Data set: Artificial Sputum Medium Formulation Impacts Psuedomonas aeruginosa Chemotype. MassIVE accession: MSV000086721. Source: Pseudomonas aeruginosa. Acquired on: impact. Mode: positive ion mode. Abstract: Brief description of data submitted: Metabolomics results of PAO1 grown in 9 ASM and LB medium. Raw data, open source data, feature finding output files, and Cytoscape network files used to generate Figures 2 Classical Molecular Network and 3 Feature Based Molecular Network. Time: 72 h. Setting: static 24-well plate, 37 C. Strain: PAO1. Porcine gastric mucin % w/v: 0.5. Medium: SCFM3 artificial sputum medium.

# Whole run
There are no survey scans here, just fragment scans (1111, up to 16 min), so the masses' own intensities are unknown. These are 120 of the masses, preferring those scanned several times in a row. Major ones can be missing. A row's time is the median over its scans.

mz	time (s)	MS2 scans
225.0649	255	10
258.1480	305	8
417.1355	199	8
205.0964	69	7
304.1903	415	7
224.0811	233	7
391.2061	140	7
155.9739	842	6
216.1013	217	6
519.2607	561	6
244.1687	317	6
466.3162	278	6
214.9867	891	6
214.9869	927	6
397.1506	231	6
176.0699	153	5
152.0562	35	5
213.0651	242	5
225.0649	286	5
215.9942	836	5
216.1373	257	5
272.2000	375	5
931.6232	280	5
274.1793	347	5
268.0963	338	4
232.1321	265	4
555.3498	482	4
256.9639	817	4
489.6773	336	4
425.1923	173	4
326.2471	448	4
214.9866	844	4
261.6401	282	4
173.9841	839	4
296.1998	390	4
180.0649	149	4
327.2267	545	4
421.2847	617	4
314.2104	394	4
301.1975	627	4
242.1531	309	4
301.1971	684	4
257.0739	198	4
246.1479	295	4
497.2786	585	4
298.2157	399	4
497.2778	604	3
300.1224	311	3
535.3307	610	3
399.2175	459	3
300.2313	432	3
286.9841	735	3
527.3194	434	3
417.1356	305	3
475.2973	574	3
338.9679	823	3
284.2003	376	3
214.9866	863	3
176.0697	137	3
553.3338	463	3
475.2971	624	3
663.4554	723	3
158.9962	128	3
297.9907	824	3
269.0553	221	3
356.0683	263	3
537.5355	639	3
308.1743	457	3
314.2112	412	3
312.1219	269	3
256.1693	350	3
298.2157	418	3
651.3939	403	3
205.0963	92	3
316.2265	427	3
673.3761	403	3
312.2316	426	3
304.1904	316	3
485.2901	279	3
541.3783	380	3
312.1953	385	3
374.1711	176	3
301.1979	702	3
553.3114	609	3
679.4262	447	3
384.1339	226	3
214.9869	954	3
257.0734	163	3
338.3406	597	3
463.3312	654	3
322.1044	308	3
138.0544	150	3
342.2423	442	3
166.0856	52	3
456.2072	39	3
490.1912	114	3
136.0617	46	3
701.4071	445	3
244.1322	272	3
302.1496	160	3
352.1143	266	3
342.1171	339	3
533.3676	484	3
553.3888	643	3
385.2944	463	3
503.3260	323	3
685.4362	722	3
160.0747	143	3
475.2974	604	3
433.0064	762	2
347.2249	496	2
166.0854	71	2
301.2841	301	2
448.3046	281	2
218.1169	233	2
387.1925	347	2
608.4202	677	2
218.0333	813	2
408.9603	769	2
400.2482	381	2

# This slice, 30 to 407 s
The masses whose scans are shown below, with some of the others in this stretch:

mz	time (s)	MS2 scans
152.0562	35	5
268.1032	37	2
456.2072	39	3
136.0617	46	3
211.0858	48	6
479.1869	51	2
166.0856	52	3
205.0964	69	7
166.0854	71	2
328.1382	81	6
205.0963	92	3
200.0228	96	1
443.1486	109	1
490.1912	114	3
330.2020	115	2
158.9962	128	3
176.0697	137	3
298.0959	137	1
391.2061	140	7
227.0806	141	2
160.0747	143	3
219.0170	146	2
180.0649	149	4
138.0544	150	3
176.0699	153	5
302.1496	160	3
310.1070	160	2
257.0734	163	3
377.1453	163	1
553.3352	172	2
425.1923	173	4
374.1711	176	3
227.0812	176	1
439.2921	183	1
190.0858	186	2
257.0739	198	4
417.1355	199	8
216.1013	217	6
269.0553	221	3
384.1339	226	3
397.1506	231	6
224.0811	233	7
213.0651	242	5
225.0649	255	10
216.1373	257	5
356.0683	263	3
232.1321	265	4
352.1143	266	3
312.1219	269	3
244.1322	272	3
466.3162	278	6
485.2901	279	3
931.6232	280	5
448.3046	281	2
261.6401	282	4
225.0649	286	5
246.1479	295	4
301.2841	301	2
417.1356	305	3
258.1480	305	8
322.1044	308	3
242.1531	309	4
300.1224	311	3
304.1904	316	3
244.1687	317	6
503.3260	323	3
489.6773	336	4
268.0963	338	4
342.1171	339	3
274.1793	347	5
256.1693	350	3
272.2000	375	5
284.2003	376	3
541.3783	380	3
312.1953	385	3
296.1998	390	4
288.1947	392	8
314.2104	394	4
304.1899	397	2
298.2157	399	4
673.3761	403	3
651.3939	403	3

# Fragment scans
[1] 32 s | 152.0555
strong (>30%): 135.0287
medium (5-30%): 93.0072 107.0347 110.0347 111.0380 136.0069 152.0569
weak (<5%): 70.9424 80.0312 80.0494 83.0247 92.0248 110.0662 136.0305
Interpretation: Composition C5H6N5O+; not identified further. This scan alone may not settle the call.

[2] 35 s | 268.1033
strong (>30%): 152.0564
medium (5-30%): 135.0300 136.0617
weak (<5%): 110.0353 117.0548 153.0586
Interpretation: Tentatively 2'-Deoxyguanosine, N=c1nc(O)c2ncn(C3CC(O)C(CO)O3)c2[nH]1 (C10H13N5O4, [M+H]+). Confidence 0.58. Class: Purine nucleosides.
Possible structures for C10H13N5O4 [M+H]+ (probability):
  2'-Deoxyguanosine, N=c1nc(O)c2ncn(C3CC(O)C(CO)O3)c2[nH]1 (0.58)
  not listed (0.42)
Peak assignments:
  135.0300 = C5H3N4O+
  136.0617 = C5H6N5+
  152.0564 = C5H6N5O+

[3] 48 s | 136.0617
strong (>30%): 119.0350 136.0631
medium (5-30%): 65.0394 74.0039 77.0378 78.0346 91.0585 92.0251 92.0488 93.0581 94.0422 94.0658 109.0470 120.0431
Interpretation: Mass differences fit NH3 to 119.0350. By mass alone: 92.0488 C6H6N+, 77.0378 C6H5+. No formula scored well. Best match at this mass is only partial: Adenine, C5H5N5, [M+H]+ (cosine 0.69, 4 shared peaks).

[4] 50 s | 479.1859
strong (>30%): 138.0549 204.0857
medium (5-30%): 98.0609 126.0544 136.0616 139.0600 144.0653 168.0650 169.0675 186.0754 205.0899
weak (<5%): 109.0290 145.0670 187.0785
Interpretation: [M+H-H2O]+ of C19H32N2O13; probably (NAG)(NAM)-None, CC(=O)NC1C(OC2C(CO)OC(O)C(NC(C)=O)C2OC(C)C(=O)O)OC(CO)C(O)C1O or a near isomer. Confidence 0.80. Class: Organooxygen compounds.
Possible structures (probability):
  (NAG)(NAM)-None, CC(=O)NC1C(OC2C(CO)OC(O)C(NC(C)=O)C2OC(C)C(=O)O)OC(CO)C(O)C1O as [M+H-H2O]+ (0.47)
  (NAG)(anNAM)-None, CC(=O)NC1C(OC2C3COC(O3)C(NC(C)=O)C2OC(C)C(=O)O)OC(CO)C(O)C1O as [M+H]+ (0.07)
  beta-MurNAc-(1->4)-GlcpNAc, CC(=O)NC1C(O)OC(CO)C(OC2OC(CO)C(O)C(OC(C)C(=O)O)C2NC(C)=O)C1O as [M+H-H2O]+ (0.07)
  CC(=O)NC1C(OC(=O)C(C)OC2C(O)C(CO)OC(O)C2NC(C)=O)OC(CO)C(O)C1O as [M+H-H2O]+ (0.03)
  not listed (0.36)
Peak assignments:
  98.0609 = C5H8NO+
  126.0544 = C6H8NO2+
  138.0549 = C7H8NO2+
  144.0653 = C6H10NO3+
  168.0650 = C8H10NO3+
  186.0754 = C8H12NO4+
  204.0857 = C8H14NO5+

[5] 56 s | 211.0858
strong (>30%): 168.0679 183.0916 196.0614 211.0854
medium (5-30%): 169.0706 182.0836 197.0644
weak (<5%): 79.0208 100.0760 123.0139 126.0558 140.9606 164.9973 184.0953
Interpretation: Ion C13H11N2O+, likely [M+H]+ of C13H10N2O; structure open. This scan alone may not settle the call. Confidence 0.91.
Possible structures (probability):
  Pyocyanin, C[n+]1c2ccccc2nc2c([O-])cccc21 as [M+H]+ (0.20)
  C[n+]1c2ccccc2nc2cc(O)ccc21 as [M]+ (0.04)
  not listed (0.76)
Peak assignments:
  168.0679 = C11H8N2+•
  182.0836 = C12H10N2+•
  183.0916 = C12H11N2+ loss of CO
  211.0854 = C13H11N2O+ (precursor)

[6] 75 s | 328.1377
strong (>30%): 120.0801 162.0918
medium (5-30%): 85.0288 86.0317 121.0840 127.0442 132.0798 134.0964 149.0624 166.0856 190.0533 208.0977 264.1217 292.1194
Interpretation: Tentative composition C15H22NO7+. Confidence 0.85.
Peak assignments:
  85.0288 = C4H5O2+
  120.0801 = C8H10N+
  132.0798 = C9H10N+
  134.0964 = C9H12N+
  162.0918 = C10H12NO+
  166.0856 = C9H12NO2+
  264.1217 = C14H18NO4+ loss of CH2O2 + H2O

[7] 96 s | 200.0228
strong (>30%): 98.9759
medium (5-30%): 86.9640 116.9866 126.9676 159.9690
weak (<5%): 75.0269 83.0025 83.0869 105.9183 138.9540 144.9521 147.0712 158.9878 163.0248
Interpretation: Likely inorganic or metal-containing ion. Confidence 0.80.

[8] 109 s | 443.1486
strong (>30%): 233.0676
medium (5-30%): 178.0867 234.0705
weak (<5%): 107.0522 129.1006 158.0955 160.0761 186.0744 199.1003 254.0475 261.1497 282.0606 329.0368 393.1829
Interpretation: No formula scored well. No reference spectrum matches.

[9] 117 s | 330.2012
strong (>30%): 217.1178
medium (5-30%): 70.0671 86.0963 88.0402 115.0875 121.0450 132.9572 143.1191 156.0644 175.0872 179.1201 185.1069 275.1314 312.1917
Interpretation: Ion C15H28N3O5+, likely [M+H]+ of C15H27N3O5; structure open. Confidence 0.78. Class: Carboxylic acids and derivatives.
Possible structures for C15H27N3O5 [M+H]+ (probability):
  Ile-Pro-Thr, CCC(C)C(N)C(=O)N1CCCC1C(=O)NC(C(=O)O)C(C)O (0.23)
  Leu-Pro-Thr, CC(C)CC(N)C(=O)N1CCCC1C(=O)NC(C(=O)O)C(C)O (0.14)
  CCC(C)C(N)C(=O)N1CCCC1C(=O)NC(CO)C(=O)OC (in silico) (0.03)
  CCC(C)C(N)C(=O)N1CCCC1C(=O)NC(CCO)C(=O)O (in silico) (0.03)
  not listed (0.57)
Peak assignments:
  86.0963 = C5H12N+
  88.0402 = C3H6NO2+
  156.0644 = C7H10NO3+
  175.0872 = C10H11N2O+
  185.1069 = C12H13N2+
  217.1178 = C9H17N2O4+
  312.1917 = C15H26N3O4+ loss of H2O

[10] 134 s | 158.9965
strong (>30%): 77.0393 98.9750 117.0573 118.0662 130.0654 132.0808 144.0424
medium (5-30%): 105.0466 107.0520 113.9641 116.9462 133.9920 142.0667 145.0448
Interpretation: Likely iron adduct ion: FeC2H7N4O+. This scan alone may not settle the call. Confidence 0.75.

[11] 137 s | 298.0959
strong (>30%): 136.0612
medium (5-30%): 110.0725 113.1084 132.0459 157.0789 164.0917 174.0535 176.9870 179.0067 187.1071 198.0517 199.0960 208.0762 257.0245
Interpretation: No formula scored well. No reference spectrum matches.

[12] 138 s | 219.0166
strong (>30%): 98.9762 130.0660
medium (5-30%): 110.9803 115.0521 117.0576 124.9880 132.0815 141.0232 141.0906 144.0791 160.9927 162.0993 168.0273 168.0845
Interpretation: Likely inorganic or metal-containing ion. This scan alone may not settle the call. Confidence 0.78.

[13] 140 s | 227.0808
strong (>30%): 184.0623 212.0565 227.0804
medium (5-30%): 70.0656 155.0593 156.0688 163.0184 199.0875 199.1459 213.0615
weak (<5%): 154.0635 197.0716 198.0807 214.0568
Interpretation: Composition C13H11N2O2+; not identified further. This scan alone may not settle the call.

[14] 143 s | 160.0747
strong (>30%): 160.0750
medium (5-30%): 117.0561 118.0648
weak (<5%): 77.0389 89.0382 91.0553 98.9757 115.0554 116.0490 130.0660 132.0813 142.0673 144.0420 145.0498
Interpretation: Ion C10H10NO+, likely [M+H]+ of C10H9NO; structure open. This scan alone may not settle the call. Confidence 0.78.
Possible structures for C10H9NO [M+H]+ (probability):
  Drinidene, NC=C1Cc2ccccc2C1=O (0.13)
  N-Acetylindole, CC(=O)n1ccc2ccccc21 (0.03)
  not listed (0.84)
Peak assignments:
  77.0389 = C6H5+ loss of C4H5NO
  89.0382 = C7H5+ loss of C3H5NO
  116.0490 = C8H6N+ loss of C2H4O
  117.0561 = C8H7N+•
  118.0648 = C8H8N+ loss of C2H2O
  132.0813 = C9H10N+ loss of CO
  160.0750 = C10H10NO+ (precursor)

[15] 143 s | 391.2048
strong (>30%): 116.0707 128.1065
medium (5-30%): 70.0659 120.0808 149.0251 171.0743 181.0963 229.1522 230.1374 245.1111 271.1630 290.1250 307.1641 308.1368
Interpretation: Ion C17H31N2O8+, likely [M+H]+ of C17H30N2O8; structure open. Confidence 0.84. Class: Carboxylic acids and derivatives. This scan alone may not settle the call.
Peak assignments:
  70.0659 = C4H8N+
  116.0707 = C5H10NO2+
  120.0808 = C8H10N+
  128.1065 = C7H14NO+
  181.0963 = C9H13N2O2+
  230.1374 = C11H20NO4+
  290.1250 = C15H18N2O4+•
  307.1641 = C16H23N2O4+
  308.1368 = C15H20N2O5+•

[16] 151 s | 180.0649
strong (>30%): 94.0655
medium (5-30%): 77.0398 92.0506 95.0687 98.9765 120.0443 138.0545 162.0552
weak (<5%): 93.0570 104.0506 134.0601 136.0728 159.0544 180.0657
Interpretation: [M+H]+ of C9H9NO3, probably 4-Acetamidobenzoic acid, CC(=O)Nc1ccc(C(=O)O)cc1. Confidence 0.77. Class: Benzene and substituted derivatives. This scan alone may not settle the call.
Possible structures for C9H9NO3 [M+H]+ (probability):
  4-Acetamidobenzoic acid, CC(=O)Nc1ccc(C(=O)O)cc1 (0.77)
  not listed (0.23)
Peak assignments:
  94.0655 = C6H8N+ loss of C3H2O3
  120.0443 = C7H6NO+ loss of C2H4O2
  138.0545 = C7H8NO2+ loss of C2H2O
  162.0552 = C9H8NO2+ loss of H2O
  180.0657 = C9H10NO3+ (precursor)

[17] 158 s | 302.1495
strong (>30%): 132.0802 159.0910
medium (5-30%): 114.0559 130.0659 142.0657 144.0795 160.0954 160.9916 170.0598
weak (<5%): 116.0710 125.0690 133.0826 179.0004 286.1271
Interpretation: Tentatively trp-pro, NC(Cc1c[nH]c2ccccc12)C(=O)N1CCCC1C(=O)O or a related isomer (C16H19N3O3, [M+H]+). This scan alone may not settle the call. Confidence 0.67.
Possible structures for C16H19N3O3 [M+H]+ (probability):
  trp-pro, NC(Cc1c[nH]c2ccccc12)C(=O)N1CCCC1C(=O)O (0.35)
  NC(Cc1cc2ccccc2[nH]1)C(=O)N1CCCC1C(=O)O (0.03)
  not listed (0.62)
Peak assignments:
  116.0710 = C5H10NO2+
  132.0802 = C9H10N+
  142.0657 = C10H8N+
  159.0910 = C10H11N2+
  170.0598 = C11H8NO+

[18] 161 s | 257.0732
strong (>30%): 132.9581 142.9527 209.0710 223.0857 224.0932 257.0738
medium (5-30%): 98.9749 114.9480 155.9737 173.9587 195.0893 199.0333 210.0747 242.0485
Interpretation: Mass differences fit H2S to 223.0857, CH4S to 209.0710. Formula candidates: C14H13N2OS+, score 0.58. If right, neutral C14H12N2OS, [M+H]+. If C14H13N2OS+: assigned ions: 223.0857 C14H11N2O+, 209.0710 C13H9N2O+. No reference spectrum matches.

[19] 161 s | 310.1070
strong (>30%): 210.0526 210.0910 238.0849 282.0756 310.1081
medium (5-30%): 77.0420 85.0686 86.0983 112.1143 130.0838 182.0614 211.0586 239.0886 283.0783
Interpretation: Ion C18H16NO4+, likely [M+H]+ of C18H15NO4; structure open. This scan alone may not settle the call. Confidence 0.75.
Peak assignments:
  210.0910 = C14H12NO+
  238.0849 = C15H12NO2+ loss of C3H4O2
  282.0756 = C16H12NO4+ loss of C2H4
  310.1081 = C18H16NO4+ (precursor)

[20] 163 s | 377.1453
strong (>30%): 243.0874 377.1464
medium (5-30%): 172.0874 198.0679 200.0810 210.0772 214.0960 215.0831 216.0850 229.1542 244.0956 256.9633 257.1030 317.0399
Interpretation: Tentatively Riboflavin, Cc1cc2nc3c(=O)[nH]c(=O)nc-3n(CC(O)C(O)C(O)CO)c2cc1C (C17H20N4O6, [M+H]+). Confidence 0.58. Class: Pteridines and derivatives.
Possible structures for C17H20N4O6 [M+H]+ (probability):
  Riboflavin, Cc1cc2nc3c(=O)[nH]c(=O)nc-3n(CC(O)C(O)C(O)CO)c2cc1C (0.58)
  Cc1ccc2c(nc3c(=O)[nH]c(=O)nc-3n2CC(O)C(O)C(O)CO)c1C (0.07)
  not listed (0.35)
Peak assignments:
  172.0874 = C10H10N3+
  198.0679 = C13H10O2+•
  200.0810 = C11H10N3O+
  216.0850 = C7H12N4O4+•
  243.0874 = C12H11N4O2+
  244.0956 = C14H14NO3+
  257.1030 = C13H13N4O2+
  377.1464 = C17H21N4O6+ (precursor)

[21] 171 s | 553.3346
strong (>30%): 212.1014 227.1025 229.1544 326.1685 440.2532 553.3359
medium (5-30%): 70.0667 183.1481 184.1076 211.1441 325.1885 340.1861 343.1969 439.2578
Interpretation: Ion C26H45N6O7+, likely [M+H]+ of C26H44N6O7; structure open. Confidence 0.70.
Peak assignments:
  183.1481 = C10H19N2O+
  184.1076 = C8H14N3O2+
  211.1441 = C11H19N2O2+
  212.1014 = C7H12N6O2+•
  229.1544 = C11H21N2O3+
  325.1885 = C17H27NO5+•
  326.1685 = C13H22N6O4+•
  340.1861 = C16H26N3O5+
  343.1969 = C15H27N4O5+
  440.2532 = C25H34N3O4+
  553.3359 = C26H45N6O7+ (precursor)

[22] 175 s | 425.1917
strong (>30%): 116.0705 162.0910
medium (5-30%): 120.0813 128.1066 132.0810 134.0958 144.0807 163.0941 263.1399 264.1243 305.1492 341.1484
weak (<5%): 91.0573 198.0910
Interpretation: Tentative composition C20H29N2O8+. This scan alone may not settle the call. Confidence 0.71.
Possible structures for C20H28N2O8 [M+H]+ (probability):
  O=C(O)C(Cc1ccccc1)NC(=O)C1CCCN1CC1(O)OC(CO)C(O)C1O (in silico) (0.06)
  O=C(O)C(Cc1ccccc1)NC(=O)C1CCCN1CC(=O)C(O)C(O)C(O)CO (in silico) (0.04)
  not listed (0.90)
Peak assignments:
  116.0705 = C5H10NO2+
  120.0813 = C8H10N+
  128.1066 = C7H14NO+
  132.0810 = C9H10N+
  134.0958 = C9H12N+
  144.0807 = C10H10N+
  162.0910 = C10H12NO+
  263.1399 = C14H19N2O3+
  305.1492 = C16H21N2O4+
  341.1484 = C19H21N2O4+

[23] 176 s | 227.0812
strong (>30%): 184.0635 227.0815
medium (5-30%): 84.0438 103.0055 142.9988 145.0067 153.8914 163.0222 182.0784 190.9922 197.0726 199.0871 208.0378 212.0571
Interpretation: Ion C13H11N2O2+, likely [M+H]+ of C13H10N2O2; structure open. Confidence 0.80.
Peak assignments:
  84.0438 = C4H6NO+
  184.0635 = C11H8N2O+•
  199.0871 = C12H11N2O+ loss of CO
  212.0571 = C12H8N2O2+•
  227.0815 = C13H11N2O2+ (precursor)

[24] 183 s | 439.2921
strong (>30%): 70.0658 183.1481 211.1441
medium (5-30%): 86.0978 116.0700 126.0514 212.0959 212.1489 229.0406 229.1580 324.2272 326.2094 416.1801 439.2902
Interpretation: Tentative composition C22H39N4O5+. This scan alone may not settle the call. Confidence 0.75.
Peak assignments:
  70.0658 = C4H8N+
  116.0700 = C5H10NO2+
  183.1481 = C10H19N2O+
  211.1441 = C11H19N2O2+
  229.1580 = C16H21O+
  324.2272 = C17H30N3O3+
  439.2902 = C22H39N4O5+ (precursor)

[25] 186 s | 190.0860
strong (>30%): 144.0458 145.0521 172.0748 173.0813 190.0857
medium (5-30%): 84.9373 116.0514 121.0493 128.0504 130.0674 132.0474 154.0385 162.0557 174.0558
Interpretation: Ion C11H12NO2+, likely [M+H]+ of C11H11NO2; structure open. This scan alone may not settle the call. Confidence 0.89.
Peak assignments:
  145.0521 = C9H7NO+•
  162.0557 = C9H8NO2+ loss of C2H4
  172.0748 = C11H10NO+ loss of H2O
  190.0857 = C11H12NO2+ (precursor)

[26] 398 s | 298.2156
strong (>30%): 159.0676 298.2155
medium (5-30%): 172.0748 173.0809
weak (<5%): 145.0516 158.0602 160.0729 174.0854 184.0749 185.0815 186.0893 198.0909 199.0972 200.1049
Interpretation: Tentatively CCCCCCCCC=CCc1cc(=O)c2ccccc2[nH]1 or a related isomer (C20H27NO, [M+H]+). Confidence 0.53. Class: Quinolines and derivatives.
Peak assignments:
  158.0602 = C10H8NO+
  159.0676 = C10H9NO+•
  172.0748 = C11H10NO+
  184.0749 = C12H10NO+
  198.0909 = C13H12NO+
  298.2155 = C20H28NO+ (precursor)

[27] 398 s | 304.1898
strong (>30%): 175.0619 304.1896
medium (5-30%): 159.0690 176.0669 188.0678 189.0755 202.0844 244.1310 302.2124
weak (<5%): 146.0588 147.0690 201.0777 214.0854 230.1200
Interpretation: Composition C18H26NO3+; not identified further. This scan alone may not settle the call. Confidence 0.96.
Peak assignments:
  146.0588 = C9H8NO+
  175.0619 = C10H9NO2+•
  304.1896 = C18H26NO3+ (precursor)

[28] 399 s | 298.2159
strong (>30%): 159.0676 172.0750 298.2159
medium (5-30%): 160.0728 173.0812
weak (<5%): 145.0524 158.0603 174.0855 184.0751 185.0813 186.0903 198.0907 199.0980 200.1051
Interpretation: Tentatively CCCCCCCCC=CCc1cc(=O)c2ccccc2[nH]1 or a related isomer (C20H27NO, [M+H]+). Confidence 0.53. Class: Quinolines and derivatives.
Peak assignments:
  159.0676 = C10H9NO+•
  172.0750 = C11H10NO+
  184.0751 = C12H10NO+
  186.0903 = C12H12NO+
  198.0907 = C13H12NO+
  298.2159 = C20H28NO+ (precursor)

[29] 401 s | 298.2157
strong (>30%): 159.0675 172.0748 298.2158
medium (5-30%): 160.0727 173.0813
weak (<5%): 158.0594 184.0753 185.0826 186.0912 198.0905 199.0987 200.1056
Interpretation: Tentatively CCCCCCCCC=CCc1cc(=O)c2ccccc2[nH]1 or a related isomer (C20H27NO, [M+H]+). Confidence 0.53. Class: Quinolines and derivatives.
Peak assignments:
  158.0594 = C10H8NO+
  159.0675 = C10H9NO+•
  172.0748 = C11H10NO+
  184.0753 = C12H10NO+
  186.0912 = C12H12NO+
  198.0905 = C13H12NO+
  298.2158 = C20H28NO+ (precursor)

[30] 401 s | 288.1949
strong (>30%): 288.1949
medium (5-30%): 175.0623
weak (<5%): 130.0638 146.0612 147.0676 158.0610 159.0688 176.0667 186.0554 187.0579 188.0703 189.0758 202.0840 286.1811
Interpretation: Composition C18H26NO2+; not identified further. Confidence 0.98. Class: Quinolines and derivatives. This scan alone may not settle the call.
Peak assignments:
  175.0623 = C10H9NO2+•
  188.0703 = C11H10NO2+
  288.1949 = C18H26NO2+ (precursor)

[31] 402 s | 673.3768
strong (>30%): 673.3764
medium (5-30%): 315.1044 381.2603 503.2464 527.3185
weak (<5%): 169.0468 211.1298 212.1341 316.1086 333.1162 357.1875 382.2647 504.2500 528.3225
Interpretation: Tentatively Rha-Rha-C10-C10, CCCCCCCC(CC(=O)O)OC(=O)CC(CCCCCCC)OC1OC(C)C(O)C(O)C1OC1OC(C)C(O)C(O)C1O or a related isomer (C32H58O13, [M+Na]+). Confidence 0.67. Class: Fatty Acyls.
Peak assignments:
  169.0468 = C6H10NaO4+
  211.1298 = C10H20NaO3+
  315.1044 = C12H20NaO8+
  357.1875 = C16H30NaO7+
  381.2603 = C20H38NaO5+
  527.3185 = C26H48NaO9+
  673.3764 = C32H58NaO13+ (precursor)

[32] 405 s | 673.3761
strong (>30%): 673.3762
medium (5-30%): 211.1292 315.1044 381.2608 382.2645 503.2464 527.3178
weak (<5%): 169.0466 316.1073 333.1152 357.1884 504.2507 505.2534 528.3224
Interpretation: Tentatively Rha-Rha-C10-C10, CCCCCCCC(CC(=O)O)OC(=O)CC(CCCCCCC)OC1OC(C)C(O)C(O)C1OC1OC(C)C(O)C(O)C1O or a related isomer (C32H58O13, [M+Na]+). Confidence 0.67. Class: Fatty Acyls.
Peak assignments:
  169.0466 = C6H10NaO4+
  211.1292 = C10H20NaO3+
  315.1044 = C12H20NaO8+
  333.1152 = C12H22NaO9+
  357.1884 = C16H30NaO7+
  381.2608 = C20H38NaO5+
  527.3178 = C26H48NaO9+
  673.3762 = C32H58NaO13+ (precursor)

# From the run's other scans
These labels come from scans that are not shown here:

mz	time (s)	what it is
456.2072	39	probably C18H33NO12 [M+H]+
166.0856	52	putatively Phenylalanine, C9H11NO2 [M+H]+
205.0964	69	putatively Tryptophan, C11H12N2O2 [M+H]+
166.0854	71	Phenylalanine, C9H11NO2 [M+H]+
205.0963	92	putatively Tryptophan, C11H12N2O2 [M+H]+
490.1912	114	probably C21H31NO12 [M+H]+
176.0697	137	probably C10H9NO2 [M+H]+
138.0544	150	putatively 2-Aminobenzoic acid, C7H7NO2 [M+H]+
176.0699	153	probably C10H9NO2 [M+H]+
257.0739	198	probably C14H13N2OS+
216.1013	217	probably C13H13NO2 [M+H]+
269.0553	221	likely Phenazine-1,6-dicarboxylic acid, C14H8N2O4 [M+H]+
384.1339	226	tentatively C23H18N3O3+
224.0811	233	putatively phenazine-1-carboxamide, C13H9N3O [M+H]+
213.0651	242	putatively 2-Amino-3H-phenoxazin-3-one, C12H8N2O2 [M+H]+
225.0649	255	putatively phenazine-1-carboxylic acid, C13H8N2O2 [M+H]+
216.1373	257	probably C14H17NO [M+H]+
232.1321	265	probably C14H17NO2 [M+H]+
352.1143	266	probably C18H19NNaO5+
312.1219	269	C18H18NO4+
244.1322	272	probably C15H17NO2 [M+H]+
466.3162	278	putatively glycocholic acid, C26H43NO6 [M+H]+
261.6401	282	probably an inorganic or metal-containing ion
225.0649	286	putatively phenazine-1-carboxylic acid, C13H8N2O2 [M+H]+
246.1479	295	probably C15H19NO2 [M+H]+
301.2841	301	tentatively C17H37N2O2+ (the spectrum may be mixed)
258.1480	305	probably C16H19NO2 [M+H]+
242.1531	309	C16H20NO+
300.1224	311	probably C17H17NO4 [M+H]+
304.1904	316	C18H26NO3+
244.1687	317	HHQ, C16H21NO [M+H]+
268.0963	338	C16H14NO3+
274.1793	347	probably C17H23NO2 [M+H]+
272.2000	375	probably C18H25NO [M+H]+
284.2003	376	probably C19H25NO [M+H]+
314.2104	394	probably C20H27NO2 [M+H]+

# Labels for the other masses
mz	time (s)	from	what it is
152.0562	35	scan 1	probably C5H6N5O+
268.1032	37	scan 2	tentatively 2'-Deoxyguanosine, C10H13N5O4 [M+H]+
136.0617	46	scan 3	unassigned
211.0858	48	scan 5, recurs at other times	probably C13H10N2O [M+H]+ (perhaps background, or a peak's tail)
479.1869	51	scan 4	likely (NAG)(NAM)-None or an isomer, C19H32N2O13 [M+H-H2O]+
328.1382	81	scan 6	tentatively C15H22NO7+
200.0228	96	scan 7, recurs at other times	probably an inorganic or metal-containing ion (perhaps background, or a peak's tail)
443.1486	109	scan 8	unassigned
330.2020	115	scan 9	probably C15H27N3O5 [M+H]+
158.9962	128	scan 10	probably an iron adduct ion
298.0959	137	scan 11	unassigned
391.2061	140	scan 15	probably C17H30N2O8 [M+H]+
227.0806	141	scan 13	probably C13H11N2O2+
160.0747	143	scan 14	probably C10H9NO [M+H]+
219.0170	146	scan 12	probably an inorganic or metal-containing ion
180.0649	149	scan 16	likely 4-Acetamidobenzoic acid, C9H9NO3 [M+H]+
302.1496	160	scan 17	tentatively trp-pro or an isomer, C16H19N3O3 [M+H]+
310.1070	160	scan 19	probably C18H15NO4 [M+H]+
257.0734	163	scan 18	unassigned
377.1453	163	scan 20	tentatively Riboflavin, C17H20N4O6 [M+H]+
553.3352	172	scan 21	probably C26H44N6O7 [M+H]+
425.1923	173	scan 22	tentatively C20H29N2O8+
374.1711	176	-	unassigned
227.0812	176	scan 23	probably C13H10N2O2 [M+H]+
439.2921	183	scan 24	tentatively C22H39N4O5+
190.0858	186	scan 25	probably C11H11NO2 [M+H]+
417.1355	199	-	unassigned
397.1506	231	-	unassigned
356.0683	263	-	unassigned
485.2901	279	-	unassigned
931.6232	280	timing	probably [2M+H]+ of the molecule that gives 466.3162 (putatively glycocholic acid)
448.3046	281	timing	probably [M+H-H2O]+ of the molecule that gives 466.3162 (putatively glycocholic acid)
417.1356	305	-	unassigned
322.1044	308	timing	probably [M+Na]+ of the molecule that gives 300.1224 (C17H17NO4)
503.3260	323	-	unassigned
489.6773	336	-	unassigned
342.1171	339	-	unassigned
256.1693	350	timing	probably [M+H-H2O]+ of the molecule that gives 274.1793 (C17H23NO2)
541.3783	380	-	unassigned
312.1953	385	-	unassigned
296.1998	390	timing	probably [M+H-H2O]+ of the molecule that gives 314.2104 (C20H27NO2)
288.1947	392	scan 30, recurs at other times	probably C18H26NO2+ (perhaps background, or a peak's tail)
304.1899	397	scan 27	probably C18H26NO3+
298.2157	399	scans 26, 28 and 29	tentatively CCCCCCCCC=CCc1cc(=O)c2ccccc2[nH]1 or an isomer, C20H27NO [M+H]+
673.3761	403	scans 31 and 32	tentatively Rha-Rha-C10-C10 or an isomer, C32H58O13 [M+Na]+
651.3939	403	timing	probably [M+H]+ of the molecule that gives 673.3761 (tentatively Rha-Rha-C10-C10 or an isomer)

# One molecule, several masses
- At 278 s, 3 masses probably come from one molecule, putatively glycocholic acid (C26H43NO6): 466.3162 [M+H]+, 448.3046 [M+H-H2O]+ and 931.6232 [2M+H]+.
- At 311 s, 2 masses probably come from one molecule, C17H17NO4: 300.1224 [M+H]+ and 322.1044 [M+Na]+.
- At 347 s, 2 masses probably come from one molecule, C17H23NO2: 274.1793 [M+H]+ and 256.1693 [M+H-H2O]+.
- At 394 s, 2 masses probably come from one molecule, C20H27NO2: 314.2104 [M+H]+ and 296.1998 [M+H-H2O]+.
- At 403 s, 2 masses probably come from one molecule, tentatively Rha-Rha-C10-C10 or an isomer (C32H58O13): 673.3761 [M+Na]+ and 651.3939 [M+H]+.